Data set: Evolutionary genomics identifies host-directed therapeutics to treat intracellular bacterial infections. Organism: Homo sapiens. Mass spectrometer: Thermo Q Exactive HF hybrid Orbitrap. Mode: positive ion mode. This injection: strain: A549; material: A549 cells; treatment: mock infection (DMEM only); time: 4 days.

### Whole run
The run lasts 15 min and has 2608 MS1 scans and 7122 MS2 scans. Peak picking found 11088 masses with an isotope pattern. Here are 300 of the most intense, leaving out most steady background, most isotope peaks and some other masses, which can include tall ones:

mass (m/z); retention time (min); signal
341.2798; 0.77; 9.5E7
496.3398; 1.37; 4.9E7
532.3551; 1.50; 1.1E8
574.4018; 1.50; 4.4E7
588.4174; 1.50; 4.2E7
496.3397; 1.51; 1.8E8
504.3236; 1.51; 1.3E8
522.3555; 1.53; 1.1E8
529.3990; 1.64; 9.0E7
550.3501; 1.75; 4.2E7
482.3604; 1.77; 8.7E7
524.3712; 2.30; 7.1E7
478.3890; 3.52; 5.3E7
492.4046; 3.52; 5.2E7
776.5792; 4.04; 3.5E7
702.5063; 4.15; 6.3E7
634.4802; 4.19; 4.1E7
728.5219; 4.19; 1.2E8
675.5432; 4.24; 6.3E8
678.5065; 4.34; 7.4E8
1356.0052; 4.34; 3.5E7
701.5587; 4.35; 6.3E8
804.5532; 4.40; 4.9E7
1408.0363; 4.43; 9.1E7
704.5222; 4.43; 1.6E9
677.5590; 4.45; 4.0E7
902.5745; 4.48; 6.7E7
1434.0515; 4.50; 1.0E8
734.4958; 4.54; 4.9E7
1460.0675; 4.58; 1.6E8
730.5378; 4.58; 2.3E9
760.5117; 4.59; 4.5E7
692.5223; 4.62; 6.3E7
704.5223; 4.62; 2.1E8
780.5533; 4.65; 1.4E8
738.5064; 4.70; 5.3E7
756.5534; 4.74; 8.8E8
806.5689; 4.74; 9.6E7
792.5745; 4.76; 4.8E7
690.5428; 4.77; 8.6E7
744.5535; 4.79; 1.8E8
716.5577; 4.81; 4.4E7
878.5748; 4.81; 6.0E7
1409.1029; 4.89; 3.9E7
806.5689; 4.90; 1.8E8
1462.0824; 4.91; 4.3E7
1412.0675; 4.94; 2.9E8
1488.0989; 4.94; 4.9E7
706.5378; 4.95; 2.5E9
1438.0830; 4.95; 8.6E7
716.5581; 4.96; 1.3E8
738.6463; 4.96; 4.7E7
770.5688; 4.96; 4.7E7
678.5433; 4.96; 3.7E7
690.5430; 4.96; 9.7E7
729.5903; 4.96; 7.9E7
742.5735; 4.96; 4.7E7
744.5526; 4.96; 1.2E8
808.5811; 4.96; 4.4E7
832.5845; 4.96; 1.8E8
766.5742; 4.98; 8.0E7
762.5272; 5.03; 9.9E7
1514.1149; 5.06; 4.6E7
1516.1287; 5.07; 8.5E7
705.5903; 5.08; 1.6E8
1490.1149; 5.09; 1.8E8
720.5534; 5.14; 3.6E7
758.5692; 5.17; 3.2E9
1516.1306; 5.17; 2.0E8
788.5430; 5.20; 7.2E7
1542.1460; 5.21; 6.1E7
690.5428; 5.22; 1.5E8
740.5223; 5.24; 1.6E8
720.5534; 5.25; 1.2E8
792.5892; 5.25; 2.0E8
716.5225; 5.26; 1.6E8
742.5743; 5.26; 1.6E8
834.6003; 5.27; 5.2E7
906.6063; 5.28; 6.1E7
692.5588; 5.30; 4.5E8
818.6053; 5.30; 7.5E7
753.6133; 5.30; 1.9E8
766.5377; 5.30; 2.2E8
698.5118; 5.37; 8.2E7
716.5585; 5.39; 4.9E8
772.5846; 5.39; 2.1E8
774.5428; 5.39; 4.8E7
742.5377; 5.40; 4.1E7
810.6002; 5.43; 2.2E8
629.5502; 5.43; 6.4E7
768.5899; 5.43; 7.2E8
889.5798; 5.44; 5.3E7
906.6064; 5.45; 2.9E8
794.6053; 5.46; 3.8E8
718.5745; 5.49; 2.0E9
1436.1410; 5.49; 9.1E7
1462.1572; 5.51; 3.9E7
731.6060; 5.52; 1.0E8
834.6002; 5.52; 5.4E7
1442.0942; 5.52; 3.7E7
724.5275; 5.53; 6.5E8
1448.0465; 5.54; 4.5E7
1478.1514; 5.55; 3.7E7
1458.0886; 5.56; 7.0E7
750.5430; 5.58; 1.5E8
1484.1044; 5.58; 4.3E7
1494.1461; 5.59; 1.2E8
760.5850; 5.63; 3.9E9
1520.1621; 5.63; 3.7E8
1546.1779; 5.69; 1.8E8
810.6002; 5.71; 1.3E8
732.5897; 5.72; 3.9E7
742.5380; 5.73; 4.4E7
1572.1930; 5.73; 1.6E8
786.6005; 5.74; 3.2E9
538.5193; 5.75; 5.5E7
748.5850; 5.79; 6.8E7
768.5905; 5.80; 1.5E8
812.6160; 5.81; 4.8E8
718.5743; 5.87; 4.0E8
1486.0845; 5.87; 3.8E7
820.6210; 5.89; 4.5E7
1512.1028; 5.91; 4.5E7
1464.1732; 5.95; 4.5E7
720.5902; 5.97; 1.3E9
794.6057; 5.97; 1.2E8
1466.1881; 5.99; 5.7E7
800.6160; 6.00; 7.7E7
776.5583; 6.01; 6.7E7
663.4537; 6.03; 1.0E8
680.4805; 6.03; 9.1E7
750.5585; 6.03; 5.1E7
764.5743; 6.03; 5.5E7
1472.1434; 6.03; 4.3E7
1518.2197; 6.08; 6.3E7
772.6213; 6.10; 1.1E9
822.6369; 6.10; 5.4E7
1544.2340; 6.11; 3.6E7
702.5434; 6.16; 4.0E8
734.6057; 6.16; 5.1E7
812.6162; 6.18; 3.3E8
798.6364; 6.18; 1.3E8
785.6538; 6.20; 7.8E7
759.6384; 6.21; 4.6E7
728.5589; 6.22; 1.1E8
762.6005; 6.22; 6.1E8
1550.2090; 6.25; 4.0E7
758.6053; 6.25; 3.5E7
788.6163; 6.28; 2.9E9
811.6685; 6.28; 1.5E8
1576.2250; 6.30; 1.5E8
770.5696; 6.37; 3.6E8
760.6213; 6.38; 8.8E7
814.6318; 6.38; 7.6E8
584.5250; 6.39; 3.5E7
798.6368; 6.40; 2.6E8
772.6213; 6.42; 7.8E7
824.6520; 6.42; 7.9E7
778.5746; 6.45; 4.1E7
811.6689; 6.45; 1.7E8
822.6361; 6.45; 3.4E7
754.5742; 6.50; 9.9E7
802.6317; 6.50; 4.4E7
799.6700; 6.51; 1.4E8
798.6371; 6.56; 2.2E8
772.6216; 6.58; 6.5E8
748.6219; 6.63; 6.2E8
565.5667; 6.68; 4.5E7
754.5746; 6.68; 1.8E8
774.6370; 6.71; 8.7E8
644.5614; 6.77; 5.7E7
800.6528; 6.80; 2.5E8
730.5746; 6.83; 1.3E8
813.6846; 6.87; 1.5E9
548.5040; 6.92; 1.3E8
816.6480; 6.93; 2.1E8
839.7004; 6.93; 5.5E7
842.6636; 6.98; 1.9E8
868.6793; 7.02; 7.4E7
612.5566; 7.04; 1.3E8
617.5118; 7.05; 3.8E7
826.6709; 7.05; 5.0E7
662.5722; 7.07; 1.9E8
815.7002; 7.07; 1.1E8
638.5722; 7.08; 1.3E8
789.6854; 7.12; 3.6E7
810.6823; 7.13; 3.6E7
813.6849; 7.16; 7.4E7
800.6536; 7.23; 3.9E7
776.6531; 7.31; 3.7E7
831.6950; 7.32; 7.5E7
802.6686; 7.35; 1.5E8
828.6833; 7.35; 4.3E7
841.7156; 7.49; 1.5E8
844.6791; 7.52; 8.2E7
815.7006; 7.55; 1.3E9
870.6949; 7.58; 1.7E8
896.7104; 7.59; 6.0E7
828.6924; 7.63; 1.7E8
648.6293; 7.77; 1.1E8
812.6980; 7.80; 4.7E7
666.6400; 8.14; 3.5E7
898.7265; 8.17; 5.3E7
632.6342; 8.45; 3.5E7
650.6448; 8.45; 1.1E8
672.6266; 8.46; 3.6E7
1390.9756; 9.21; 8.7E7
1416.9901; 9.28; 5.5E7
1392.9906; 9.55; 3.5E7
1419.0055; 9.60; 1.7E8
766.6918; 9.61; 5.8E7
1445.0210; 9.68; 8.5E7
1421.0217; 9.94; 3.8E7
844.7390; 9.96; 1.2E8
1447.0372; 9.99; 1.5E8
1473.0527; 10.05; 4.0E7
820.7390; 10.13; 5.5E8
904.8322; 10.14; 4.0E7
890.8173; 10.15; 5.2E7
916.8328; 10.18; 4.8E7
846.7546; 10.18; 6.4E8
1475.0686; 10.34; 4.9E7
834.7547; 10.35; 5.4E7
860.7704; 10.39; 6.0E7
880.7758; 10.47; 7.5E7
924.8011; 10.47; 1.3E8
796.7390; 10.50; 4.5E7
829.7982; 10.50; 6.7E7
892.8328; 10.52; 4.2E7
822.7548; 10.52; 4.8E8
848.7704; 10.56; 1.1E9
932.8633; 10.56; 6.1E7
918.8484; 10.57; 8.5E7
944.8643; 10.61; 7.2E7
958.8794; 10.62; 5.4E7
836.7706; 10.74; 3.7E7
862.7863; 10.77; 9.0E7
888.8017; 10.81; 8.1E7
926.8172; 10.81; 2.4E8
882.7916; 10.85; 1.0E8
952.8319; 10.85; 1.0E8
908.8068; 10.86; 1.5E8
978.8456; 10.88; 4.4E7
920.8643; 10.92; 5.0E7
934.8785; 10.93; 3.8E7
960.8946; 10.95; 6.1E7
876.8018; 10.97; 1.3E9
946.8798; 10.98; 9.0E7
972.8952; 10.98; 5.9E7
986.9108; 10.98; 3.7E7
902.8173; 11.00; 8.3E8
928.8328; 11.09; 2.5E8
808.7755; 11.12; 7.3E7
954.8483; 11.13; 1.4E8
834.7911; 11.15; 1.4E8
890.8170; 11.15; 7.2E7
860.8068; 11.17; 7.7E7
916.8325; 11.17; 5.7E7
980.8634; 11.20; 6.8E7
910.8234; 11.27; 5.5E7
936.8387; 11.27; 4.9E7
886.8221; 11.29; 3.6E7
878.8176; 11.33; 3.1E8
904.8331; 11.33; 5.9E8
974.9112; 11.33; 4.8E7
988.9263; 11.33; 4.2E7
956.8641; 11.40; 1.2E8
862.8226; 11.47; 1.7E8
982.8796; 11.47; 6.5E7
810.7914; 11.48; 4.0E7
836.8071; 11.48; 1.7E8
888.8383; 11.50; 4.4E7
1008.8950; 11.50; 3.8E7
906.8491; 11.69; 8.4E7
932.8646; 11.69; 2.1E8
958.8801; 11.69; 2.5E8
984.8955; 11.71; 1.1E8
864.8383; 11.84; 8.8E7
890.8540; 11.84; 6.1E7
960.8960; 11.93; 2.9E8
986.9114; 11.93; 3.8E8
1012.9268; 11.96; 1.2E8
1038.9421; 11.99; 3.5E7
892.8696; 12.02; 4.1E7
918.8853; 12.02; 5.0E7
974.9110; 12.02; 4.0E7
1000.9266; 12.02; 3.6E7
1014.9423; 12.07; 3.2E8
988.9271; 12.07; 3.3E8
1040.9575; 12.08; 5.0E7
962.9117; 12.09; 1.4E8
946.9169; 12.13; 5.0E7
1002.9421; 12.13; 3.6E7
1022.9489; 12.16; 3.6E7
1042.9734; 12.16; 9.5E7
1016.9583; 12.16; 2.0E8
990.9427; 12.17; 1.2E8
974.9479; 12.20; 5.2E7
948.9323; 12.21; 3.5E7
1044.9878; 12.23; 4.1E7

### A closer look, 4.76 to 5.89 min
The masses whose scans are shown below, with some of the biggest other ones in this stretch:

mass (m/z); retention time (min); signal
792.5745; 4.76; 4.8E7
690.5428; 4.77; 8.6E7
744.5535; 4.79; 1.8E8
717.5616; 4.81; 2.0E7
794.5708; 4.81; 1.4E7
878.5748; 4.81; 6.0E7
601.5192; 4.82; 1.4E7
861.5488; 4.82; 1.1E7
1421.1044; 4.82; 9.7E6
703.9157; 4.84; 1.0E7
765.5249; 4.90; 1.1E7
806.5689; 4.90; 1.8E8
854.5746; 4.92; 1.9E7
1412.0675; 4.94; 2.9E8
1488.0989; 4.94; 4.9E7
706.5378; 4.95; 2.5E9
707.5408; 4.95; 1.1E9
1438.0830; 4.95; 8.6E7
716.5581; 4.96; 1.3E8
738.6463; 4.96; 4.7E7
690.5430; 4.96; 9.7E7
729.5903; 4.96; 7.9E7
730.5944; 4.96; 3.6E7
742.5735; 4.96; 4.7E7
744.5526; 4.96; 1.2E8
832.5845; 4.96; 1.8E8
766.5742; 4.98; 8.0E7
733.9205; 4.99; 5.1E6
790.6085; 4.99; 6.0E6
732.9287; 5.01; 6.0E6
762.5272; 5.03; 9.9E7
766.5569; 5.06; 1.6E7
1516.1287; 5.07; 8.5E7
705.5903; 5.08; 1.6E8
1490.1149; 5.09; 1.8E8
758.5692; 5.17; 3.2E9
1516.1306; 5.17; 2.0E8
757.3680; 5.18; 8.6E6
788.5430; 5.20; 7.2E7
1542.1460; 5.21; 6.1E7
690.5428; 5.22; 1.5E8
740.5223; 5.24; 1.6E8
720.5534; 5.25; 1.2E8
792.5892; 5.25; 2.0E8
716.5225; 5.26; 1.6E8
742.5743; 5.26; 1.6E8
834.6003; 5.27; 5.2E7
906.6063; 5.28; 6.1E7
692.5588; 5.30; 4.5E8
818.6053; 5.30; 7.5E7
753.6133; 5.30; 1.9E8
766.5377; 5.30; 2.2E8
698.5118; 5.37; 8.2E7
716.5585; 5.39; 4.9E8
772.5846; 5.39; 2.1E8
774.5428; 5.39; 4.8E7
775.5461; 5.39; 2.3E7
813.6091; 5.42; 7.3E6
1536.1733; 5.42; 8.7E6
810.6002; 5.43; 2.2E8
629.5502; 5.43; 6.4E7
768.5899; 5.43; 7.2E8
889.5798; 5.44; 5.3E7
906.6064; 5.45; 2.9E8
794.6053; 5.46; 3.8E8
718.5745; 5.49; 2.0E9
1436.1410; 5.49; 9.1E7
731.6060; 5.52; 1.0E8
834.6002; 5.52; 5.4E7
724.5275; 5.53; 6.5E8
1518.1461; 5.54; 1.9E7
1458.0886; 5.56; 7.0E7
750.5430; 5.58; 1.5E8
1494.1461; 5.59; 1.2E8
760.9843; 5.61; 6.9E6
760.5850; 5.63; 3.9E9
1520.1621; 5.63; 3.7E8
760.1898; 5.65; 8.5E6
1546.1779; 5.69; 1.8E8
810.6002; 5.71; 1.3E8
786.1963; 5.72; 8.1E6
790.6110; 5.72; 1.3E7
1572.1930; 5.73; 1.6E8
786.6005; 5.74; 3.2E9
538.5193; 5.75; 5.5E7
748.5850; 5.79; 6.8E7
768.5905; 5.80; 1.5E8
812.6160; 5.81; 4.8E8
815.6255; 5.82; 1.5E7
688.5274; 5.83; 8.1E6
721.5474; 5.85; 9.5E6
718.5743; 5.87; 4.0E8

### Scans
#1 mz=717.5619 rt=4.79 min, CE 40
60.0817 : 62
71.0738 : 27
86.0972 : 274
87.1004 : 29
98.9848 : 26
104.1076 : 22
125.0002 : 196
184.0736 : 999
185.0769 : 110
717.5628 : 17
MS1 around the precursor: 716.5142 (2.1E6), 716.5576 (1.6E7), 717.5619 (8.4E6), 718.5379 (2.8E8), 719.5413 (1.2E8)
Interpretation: [M+H]+ of PC O-32:2, C40H78NO7P. What was isolated is the M+1 isotope of that ion.

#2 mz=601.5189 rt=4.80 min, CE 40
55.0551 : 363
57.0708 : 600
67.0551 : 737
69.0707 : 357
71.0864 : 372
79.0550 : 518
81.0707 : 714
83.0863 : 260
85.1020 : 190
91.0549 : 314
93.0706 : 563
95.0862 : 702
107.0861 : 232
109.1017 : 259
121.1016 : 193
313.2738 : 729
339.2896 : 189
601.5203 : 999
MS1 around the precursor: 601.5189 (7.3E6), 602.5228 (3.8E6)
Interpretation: Likely formula C39H70O5 ([M+H-H2O]+, ion C39H69O4+). Class: Glycerolipids.
Peak formulas, by exact mass: 55.0551 = C4H7+; 57.0708 = C4H9+; 67.0551 = C5H7+; 69.0707 = C5H9+; 71.0864 = C5H11+; 79.0550 = C6H7+; 81.0707 = C6H9+; 83.0863 = C6H11+; 85.1020 = C6H13+; 91.0549 = C7H7+; 93.0706 = C7H9+; 95.0862 = C7H11+; 107.0861 = C8H11+; 109.1017 = C8H13+; 121.1016 = C9H13+; 601.5203 = C39H69O4+ (precursor)

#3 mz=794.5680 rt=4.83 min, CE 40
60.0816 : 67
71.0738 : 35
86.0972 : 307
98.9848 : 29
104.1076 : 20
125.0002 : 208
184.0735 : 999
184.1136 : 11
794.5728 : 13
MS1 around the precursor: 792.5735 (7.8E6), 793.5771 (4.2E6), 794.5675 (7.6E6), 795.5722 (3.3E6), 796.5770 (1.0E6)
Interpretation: Tentative composition C45H81NO8P+.
Peak formulas, by exact mass: 60.0816 = C3H10N+; 86.0972 = C5H12N+; 125.0002 = C2H6O4P+; 184.0735 = C5H15NO4P+; 794.5728 = C45H81NO8P+ (precursor)

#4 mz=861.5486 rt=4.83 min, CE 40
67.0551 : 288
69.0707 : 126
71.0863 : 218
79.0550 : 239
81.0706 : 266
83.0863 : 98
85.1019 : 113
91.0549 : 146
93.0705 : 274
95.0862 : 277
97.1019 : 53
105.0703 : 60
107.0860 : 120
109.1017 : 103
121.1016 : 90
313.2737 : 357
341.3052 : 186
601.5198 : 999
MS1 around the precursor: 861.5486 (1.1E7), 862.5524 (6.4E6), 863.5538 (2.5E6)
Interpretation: The ion is C45H82O13P+. Class: Glycerophospholipids.
Peak formulas, by exact mass: 67.0551 = C5H7+; 69.0707 = C5H9+; 71.0863 = C5H11+; 79.0550 = C6H7+; 81.0706 = C6H9+; 83.0863 = C6H11+; 85.1019 = C6H13+; 91.0549 = C7H7+; 93.0705 = C7H9+; 95.0862 = C7H11+; 97.1019 = C7H13+; 105.0703 = C8H9+; 107.0860 = C8H11+; 109.1017 = C8H13+; 121.1016 = C9H13+

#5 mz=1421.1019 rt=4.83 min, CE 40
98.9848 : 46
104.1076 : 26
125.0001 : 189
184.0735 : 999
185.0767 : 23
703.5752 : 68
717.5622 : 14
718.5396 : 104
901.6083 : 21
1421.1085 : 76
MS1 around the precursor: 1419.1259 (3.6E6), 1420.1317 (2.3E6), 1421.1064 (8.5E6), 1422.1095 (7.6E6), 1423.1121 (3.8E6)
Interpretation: Tentative composition C78H156N3O14P2+.
Peak formulas, by exact mass: 98.9848 = H4O4P+; 125.0001 = C2H6O4P+; 1421.1085 = C78H156N3O14P2+ (precursor)

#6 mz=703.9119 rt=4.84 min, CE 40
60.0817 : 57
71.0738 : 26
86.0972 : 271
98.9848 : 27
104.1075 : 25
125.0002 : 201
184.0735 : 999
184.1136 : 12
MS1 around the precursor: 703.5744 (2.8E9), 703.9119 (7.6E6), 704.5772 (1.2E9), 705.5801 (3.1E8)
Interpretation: Small ions: 86.0972 C5H12N+, 60.0817 C3H10N+. The spectrum may be mixed.

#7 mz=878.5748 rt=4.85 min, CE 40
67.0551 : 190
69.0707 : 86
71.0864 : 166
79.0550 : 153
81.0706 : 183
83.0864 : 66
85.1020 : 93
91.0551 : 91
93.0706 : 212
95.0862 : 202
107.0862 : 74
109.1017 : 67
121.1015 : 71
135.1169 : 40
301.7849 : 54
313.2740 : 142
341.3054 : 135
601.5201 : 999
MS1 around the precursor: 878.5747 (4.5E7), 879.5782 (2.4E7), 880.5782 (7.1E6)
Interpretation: phosphatidylinositol; PI 36:3; C45H81O13P; [M+NH4]+. Sum composition; the individual chains are not resolved.
Peak formulas, by exact mass: 67.0551 = C5H7+; 69.0707 = C5H9+; 71.0864 = C5H11+; 79.0550 = C6H7+; 81.0706 = C6H9+; 83.0864 = C6H11+; 85.1020 = C6H13+; 91.0551 = C7H7+; 93.0706 = C7H9+; 95.0862 = C7H11+; 107.0862 = C8H11+; 109.1017 = C8H13+; 121.1015 = C9H13+; 135.1169 = C10H15+

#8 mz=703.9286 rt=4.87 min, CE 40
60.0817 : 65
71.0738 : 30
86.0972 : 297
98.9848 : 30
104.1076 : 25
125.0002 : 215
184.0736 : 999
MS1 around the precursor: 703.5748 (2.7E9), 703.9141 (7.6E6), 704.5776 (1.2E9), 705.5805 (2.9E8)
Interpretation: Small ions: 86.0972 C5H12N+, 60.0817 C3H10N+.

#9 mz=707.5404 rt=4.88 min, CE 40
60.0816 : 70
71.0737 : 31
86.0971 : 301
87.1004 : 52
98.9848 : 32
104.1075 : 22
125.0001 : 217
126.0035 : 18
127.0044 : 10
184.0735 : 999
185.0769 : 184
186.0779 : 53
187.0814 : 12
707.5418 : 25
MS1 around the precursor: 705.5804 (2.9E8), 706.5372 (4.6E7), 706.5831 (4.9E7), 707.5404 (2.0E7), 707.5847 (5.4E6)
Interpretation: [M+H]+ of PC 30:0, C38H76NO8P. What was isolated is the M+1 isotope of that ion.

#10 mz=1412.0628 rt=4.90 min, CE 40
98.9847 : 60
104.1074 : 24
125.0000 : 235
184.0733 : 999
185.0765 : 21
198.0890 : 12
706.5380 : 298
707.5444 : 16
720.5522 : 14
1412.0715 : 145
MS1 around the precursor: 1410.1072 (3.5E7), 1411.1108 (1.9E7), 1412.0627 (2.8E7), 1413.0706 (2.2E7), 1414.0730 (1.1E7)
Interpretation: Tentative composition C76H153N2O16P2+.
Peak formulas, by exact mass: 98.9847 = H4O4P+; 125.0000 = C2H6O4P+; 1412.0715 = C76H153N2O16P2+ (precursor)

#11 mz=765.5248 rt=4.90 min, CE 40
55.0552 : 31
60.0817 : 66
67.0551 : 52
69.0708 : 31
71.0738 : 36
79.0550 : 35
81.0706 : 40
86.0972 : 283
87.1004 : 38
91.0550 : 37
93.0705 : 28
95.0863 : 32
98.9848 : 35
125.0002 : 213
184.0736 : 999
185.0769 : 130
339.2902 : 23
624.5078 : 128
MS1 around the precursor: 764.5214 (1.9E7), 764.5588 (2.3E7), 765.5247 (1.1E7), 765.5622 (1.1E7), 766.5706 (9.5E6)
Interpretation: Tentative composition C43H75NO8P+. Class: Glycerophospholipids. What was isolated is the M+1 isotope of that ion.

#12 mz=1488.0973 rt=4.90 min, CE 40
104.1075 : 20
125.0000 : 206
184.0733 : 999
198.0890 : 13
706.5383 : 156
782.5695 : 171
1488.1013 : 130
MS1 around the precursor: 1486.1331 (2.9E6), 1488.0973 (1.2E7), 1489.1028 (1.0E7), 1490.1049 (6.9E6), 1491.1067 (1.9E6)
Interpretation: Tentative composition C82H157N2O16P2+.
Peak formulas, by exact mass: 125.0000 = C2H6O4P+; 1488.1013 = C82H157N2O16P2+ (precursor)

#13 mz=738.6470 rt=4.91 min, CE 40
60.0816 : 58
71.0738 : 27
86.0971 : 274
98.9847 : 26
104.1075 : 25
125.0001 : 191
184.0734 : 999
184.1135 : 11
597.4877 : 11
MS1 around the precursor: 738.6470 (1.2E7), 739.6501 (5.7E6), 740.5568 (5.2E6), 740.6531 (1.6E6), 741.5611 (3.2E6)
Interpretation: Small ions: 86.0971 C5H12N+, 60.0816 C3H10N+.

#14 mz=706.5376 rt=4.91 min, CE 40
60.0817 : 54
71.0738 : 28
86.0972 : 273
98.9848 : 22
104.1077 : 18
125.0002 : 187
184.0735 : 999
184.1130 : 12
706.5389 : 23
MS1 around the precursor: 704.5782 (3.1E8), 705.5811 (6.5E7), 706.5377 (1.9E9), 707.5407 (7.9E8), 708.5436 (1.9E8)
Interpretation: Level 3: PC 30:0 | C38H76NO8P | [M+H]+. Sum composition; the individual chains are not resolved.
Peak formulas, by exact mass: 60.0817 = C3H10N+; 86.0972 = C5H12N+; 125.0002 = C2H6O4P+; 184.0735 = C5H15NO4P+; 706.5389 = C38H77NO8P+ (precursor)

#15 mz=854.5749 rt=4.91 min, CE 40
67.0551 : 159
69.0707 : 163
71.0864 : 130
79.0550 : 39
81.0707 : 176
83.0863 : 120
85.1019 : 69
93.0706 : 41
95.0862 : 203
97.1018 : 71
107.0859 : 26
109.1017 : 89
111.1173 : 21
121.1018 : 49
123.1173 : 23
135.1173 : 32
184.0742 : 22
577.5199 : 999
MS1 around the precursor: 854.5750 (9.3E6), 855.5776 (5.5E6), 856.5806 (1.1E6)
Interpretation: The ion is C43H85NO13P+.

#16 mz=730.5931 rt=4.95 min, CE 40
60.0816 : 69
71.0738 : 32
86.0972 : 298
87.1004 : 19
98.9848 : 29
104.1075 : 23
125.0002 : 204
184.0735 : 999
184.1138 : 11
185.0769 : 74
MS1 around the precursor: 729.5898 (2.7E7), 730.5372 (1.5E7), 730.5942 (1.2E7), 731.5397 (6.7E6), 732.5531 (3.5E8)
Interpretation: [M+H]+ of SM 36:2;O2, C41H81N2O6P. What was isolated is the M+1 isotope of that ion. The spectrum may be mixed.

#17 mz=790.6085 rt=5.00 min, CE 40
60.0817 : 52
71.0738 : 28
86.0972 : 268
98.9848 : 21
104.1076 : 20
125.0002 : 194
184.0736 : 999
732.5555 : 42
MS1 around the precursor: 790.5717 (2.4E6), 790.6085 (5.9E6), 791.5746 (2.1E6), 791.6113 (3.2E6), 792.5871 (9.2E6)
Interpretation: Small ions: 86.0972 C5H12N+, 60.0817 C3H10N+.

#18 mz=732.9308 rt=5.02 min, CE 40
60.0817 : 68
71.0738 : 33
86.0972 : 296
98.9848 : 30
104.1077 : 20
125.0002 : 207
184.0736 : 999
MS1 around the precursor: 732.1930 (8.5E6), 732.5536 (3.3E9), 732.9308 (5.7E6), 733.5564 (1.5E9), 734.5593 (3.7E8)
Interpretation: Small ions: 86.0972 C5H12N+, 60.0817 C3H10N+. The spectrum may be mixed.

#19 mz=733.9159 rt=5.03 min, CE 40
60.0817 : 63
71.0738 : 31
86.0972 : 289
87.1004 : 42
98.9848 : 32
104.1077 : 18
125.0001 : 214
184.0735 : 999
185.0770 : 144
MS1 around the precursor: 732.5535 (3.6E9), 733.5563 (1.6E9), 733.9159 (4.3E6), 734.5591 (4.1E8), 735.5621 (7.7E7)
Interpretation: Small ions: 86.0972 C5H12N+, 60.0817 C3H10N+. The spectrum may be mixed.

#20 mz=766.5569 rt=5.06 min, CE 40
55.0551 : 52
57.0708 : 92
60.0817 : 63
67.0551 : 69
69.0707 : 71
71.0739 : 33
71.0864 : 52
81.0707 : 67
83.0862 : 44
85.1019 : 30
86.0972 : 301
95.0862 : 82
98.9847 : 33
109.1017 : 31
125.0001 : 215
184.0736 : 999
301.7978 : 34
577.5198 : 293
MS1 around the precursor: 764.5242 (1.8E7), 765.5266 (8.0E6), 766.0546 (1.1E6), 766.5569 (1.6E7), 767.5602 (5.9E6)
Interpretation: Small ions: 95.0862 C7H11+, 86.0972 C5H12N+, 81.0707 C6H9+, 71.0864 C5H11+, 69.0707 C5H9+, 67.0551 C5H7+, 60.0817 C3H10N+, 57.0708 C4H9+.

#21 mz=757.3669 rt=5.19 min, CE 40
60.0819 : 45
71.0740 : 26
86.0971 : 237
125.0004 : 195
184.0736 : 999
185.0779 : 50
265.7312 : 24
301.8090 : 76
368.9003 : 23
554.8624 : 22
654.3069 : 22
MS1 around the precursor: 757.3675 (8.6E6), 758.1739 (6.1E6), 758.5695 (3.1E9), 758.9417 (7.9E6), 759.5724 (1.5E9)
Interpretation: Ranked ion formulas (unconfirmed): C41H54N2NaO10+, score 0.49. Small ions: 86.0971 C5H12N+.

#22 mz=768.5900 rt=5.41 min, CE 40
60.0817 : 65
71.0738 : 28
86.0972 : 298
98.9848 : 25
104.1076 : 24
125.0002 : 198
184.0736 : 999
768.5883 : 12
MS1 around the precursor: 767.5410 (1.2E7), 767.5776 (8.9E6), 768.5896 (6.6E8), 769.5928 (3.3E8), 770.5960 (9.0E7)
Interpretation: ether phosphatidylcholine; PC O-36:4; C44H82NO7P; [M+H]+.
Peak formulas, by exact mass: 60.0817 = C3H10N+; 86.0972 = C5H12N+; 125.0002 = C2H6O4P+; 184.0736 = C5H15NO4P+; 768.5883 = C44H83NO7P+ (precursor)

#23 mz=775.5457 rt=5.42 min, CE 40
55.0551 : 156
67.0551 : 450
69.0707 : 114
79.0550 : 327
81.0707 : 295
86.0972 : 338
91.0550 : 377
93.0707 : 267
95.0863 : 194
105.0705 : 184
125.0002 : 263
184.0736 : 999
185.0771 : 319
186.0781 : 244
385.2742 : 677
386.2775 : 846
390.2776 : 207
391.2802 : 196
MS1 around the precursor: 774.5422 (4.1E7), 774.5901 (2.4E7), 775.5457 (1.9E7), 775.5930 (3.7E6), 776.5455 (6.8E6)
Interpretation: Likely formula C45H76NO7P ([M+H]+, ion C45H77NO7P+). Class: Glycerophospholipids. What was isolated is the M+1 isotope of that ion.

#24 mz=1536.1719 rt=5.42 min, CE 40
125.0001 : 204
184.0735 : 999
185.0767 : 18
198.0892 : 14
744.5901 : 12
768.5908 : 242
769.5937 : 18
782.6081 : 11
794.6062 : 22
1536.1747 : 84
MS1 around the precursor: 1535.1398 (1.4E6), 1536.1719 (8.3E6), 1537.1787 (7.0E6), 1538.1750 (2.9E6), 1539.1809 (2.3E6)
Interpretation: Elutes with scan 22, and together they fit one molecule, C44H82NO7P, as [M+H]+ there and [2M+H]+ here. Likely the lipid PC O-36:4 (C44H82NO7P, [2M+H]+). This ion alone may not settle the call.
Peak formulas, by exact mass: 125.0001 = C2H6O4P+; 184.0735 = C5H15NO4P+; 1536.1747 = C88H165N2O14P2+ (precursor)

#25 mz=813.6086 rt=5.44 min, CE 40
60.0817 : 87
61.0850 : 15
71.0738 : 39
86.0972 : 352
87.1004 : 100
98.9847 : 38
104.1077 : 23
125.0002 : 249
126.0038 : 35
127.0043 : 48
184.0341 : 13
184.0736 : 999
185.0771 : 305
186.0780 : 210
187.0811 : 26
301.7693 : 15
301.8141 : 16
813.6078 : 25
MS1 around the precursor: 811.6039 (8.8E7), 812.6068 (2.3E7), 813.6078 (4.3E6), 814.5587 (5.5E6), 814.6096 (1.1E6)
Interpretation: Small ions: 86.0972 C5H12N+, 60.0817 C3H10N+.

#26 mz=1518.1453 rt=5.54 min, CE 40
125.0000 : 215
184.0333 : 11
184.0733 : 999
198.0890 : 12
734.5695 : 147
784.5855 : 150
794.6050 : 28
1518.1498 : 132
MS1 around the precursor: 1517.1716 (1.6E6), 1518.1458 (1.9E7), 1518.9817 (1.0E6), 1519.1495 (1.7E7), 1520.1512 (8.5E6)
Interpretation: A weak lead: PC 33:0, C41H82NO8P, [2M+Na]+. This ion alone may not settle the call.

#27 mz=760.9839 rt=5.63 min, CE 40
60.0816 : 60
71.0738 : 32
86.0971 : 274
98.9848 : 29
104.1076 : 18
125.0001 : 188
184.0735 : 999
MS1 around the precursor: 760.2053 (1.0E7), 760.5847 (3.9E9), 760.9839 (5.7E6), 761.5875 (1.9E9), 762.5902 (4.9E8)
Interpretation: Small ions: 86.0971 C5H12N+, 60.0816 C3H10N+. The spectrum may be mixed.

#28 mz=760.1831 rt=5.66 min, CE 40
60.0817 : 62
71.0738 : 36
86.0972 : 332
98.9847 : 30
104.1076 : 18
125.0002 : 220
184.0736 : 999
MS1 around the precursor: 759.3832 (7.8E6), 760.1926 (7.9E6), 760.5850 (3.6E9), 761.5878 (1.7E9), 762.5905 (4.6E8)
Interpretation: Small ions: 86.0972 C5H12N+, 60.0817 C3H10N+.

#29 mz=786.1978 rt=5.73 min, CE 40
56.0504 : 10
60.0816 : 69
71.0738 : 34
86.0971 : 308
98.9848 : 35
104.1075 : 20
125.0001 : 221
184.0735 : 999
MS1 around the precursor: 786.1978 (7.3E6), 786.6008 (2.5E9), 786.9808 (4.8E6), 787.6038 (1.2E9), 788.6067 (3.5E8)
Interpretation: Small ions: 86.0971 C5H12N+, 60.0816 C3H10N+. The spectrum may be mixed.

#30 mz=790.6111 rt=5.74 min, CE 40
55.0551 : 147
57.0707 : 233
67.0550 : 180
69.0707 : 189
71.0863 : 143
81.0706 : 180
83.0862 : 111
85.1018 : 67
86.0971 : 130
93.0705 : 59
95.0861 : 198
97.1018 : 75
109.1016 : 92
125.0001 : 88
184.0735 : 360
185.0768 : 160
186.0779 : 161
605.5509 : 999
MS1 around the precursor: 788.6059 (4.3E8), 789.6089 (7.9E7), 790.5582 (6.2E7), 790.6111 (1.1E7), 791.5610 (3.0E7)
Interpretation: Small ions: 109.1016 C8H13+, 97.1018 C7H13+, 95.0861 C7H11+, 93.0705 C7H9+, 86.0971 C5H12N+, 85.1018 C6H13+, 83.0862 C6H11+, 81.0706 C6H9+, 71.0863 C5H11+, 69.0707 C5H9+, 67.0550 C5H7+, 57.0707 C4H9+, 55.0551 C4H7+. The spectrum may be mixed.

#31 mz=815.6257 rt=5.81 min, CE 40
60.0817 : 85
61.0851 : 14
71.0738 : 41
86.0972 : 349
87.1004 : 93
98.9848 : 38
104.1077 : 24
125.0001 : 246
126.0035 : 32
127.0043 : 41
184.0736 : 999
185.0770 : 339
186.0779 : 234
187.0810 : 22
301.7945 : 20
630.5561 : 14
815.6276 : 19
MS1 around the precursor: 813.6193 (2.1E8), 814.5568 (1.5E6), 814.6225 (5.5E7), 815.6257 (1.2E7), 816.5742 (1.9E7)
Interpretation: Small ions: 86.0972 C5H12N+, 60.0817 C3H10N+.

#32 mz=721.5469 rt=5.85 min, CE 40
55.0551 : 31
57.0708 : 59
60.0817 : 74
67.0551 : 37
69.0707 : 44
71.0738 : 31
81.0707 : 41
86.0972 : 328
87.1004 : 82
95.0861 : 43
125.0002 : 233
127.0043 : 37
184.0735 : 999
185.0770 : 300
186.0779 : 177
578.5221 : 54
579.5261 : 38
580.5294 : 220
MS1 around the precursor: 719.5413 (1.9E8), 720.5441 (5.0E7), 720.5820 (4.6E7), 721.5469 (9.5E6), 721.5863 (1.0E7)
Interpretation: Small ions: 86.0972 C5H12N+, 60.0817 C3H10N+, 57.0708 C4H9+. The spectrum may be mixed.

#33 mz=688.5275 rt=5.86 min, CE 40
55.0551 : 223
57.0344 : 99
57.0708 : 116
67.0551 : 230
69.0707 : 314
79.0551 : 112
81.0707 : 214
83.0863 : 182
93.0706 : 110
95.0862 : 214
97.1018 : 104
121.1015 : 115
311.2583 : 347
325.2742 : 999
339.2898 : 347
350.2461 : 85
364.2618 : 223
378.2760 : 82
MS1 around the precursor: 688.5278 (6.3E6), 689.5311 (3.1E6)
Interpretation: The ion is C38H75NO7P+. Class: Glycerophospholipids.
Peak formulas, by exact mass: 55.0551 = C4H7+; 57.0344 = C3H5O+; 57.0708 = C4H9+; 67.0551 = C5H7+; 69.0707 = C5H9+; 79.0551 = C6H7+; 81.0707 = C6H9+; 83.0863 = C6H11+; 93.0706 = C7H9+; 95.0862 = C7H11+; 97.1018 = C7H13+; 121.1015 = C9H13+; 364.2618 = C22H36O4+•

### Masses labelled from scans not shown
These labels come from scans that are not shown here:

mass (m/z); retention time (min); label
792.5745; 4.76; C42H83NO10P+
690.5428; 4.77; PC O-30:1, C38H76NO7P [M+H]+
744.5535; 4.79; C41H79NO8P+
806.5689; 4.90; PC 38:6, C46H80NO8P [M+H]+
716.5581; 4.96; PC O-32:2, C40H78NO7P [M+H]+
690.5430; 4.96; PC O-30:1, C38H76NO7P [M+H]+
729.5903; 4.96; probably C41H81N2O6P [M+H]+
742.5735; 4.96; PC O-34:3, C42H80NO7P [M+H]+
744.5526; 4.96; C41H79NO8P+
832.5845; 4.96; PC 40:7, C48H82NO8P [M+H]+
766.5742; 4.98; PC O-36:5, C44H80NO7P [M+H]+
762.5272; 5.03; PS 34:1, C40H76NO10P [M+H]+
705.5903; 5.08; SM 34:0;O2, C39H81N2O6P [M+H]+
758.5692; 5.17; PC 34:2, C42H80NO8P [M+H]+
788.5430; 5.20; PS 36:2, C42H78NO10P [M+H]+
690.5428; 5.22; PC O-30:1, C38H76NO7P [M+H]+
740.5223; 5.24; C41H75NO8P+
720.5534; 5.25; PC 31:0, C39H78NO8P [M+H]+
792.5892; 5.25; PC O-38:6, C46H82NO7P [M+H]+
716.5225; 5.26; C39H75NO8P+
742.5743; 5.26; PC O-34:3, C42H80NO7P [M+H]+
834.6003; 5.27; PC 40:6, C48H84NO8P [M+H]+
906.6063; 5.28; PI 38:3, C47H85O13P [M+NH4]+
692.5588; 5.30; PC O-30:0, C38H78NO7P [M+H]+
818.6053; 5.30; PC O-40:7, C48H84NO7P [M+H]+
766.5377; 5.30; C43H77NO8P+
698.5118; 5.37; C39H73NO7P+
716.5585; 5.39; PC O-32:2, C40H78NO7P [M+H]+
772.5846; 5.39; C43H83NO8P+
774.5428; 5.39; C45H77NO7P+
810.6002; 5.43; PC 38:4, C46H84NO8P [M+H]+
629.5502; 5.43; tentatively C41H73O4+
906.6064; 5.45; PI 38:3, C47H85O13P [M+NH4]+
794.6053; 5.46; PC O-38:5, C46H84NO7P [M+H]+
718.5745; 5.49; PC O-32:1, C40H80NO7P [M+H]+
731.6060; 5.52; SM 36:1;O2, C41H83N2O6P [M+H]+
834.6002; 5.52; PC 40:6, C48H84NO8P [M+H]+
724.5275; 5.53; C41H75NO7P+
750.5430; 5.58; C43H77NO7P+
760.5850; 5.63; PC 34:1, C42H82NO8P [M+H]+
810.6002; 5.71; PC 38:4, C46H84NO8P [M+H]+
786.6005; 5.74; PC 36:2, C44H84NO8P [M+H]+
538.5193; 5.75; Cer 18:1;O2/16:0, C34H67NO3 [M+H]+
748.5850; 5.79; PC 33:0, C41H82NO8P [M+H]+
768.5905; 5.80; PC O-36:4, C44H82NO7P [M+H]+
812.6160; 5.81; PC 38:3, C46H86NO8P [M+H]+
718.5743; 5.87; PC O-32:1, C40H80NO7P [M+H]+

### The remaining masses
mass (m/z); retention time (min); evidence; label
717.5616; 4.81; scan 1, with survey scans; probably an isotope peak of 716.5577
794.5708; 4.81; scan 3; tentatively C45H81NO8P+
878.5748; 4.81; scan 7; PI 36:3, C45H81O13P [M+NH4]+
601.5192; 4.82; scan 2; probably C39H70O5 [M+H-H2O]+
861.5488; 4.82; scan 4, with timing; probably [M+H]+ of the molecule that gives 878.5748 (PI 36:3)
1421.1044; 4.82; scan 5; tentatively C78H156N3O14P2+
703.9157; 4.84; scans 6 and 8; unknown
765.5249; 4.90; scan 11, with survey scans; probably an isotope peak of 764.5216
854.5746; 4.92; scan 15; probably C43H85NO13P+
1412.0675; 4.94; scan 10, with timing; probably [2M+H]+ of the molecule that gives 706.5378 (PC 30:0)
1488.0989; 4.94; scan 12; tentatively C82H157N2O16P2+
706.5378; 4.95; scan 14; PC 30:0, C38H76NO8P [M+H]+
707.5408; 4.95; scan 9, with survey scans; probably an isotope peak of 706.5378
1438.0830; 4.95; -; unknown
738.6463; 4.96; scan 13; unknown
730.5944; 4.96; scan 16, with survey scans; probably an isotope peak of 729.5903
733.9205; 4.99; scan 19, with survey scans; probably an isotope peak of 732.9145
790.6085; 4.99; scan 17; unknown
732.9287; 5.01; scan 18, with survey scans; probably an isotope peak of 732.4312
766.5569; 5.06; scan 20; unknown
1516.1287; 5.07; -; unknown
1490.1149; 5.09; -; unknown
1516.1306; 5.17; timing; probably [2M+H]+ of the molecule that gives 758.5692 (PC 34:2)
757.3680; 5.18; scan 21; unknown
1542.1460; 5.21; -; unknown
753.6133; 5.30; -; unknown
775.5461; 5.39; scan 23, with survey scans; probably an isotope peak of 774.5428
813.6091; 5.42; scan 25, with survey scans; probably an isotope peak of 810.6002
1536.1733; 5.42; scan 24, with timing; probably [2M+H]+ of the molecule that gives 768.5899 (PC O-36:4)
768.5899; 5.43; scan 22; PC O-36:4, C44H82NO7P [M+H]+
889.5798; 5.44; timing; probably [M+H]+ of the molecule that gives 906.6064 (PI 38:3)
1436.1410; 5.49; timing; probably [2M+H]+ of the molecule that gives 718.5745 (PC O-32:1)
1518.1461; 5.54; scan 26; tentatively PC 33:0, C41H82NO8P [2M+Na]+
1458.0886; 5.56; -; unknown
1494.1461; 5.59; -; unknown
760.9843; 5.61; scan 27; unknown
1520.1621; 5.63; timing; probably [2M+H]+ of the molecule that gives 760.5850 (PC 34:1)
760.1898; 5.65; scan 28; unknown
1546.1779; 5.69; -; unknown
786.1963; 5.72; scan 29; unknown
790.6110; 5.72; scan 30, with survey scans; probably an isotope peak of 786.6005
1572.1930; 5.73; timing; probably [2M+H]+ of the molecule that gives 786.6005 (PC 36:2)
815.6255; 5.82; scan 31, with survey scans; probably an isotope peak of 812.6160
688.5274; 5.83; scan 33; C38H75NO7P+
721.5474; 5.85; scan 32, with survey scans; probably an isotope peak of 718.5385

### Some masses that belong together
- At 4.81 min, 2 masses probably come from one molecule, PI 36:3 (C45H81O13P): 878.5748 [M+NH4]+ and 861.5488 [M+H]+.
- At 4.95 min, 2 masses probably come from one molecule, PC 30:0 (C38H76NO8P): 706.5378 [M+H]+ and 1412.0675 [2M+H]+.
- At 5.17 min, 2 masses probably come from one molecule, PC 34:2 (C42H80NO8P): 758.5692 [M+H]+ and 1516.1306 [2M+H]+.
- At 5.43 min, 2 masses probably come from one molecule, PC O-36:4 (C44H82NO7P): 768.5899 [M+H]+ and 1536.1733 [2M+H]+.
- At 5.45 min, 2 masses probably come from one molecule, PI 38:3 (C47H85O13P): 906.6064 [M+NH4]+ and 889.5798 [M+H]+.
- At 5.49 min, 2 masses probably come from one molecule, PC O-32:1 (C40H80NO7P): 718.5745 [M+H]+ and 1436.1410 [2M+H]+.
- At 5.63 min, 2 masses probably come from one molecule, PC 34:1 (C42H82NO8P): 760.5850 [M+H]+ and 1520.1621 [2M+H]+.
- At 5.74 min, 2 masses probably come from one molecule, PC 36:2 (C44H84NO8P): 786.6005 [M+H]+ and 1572.1930 [2M+H]+.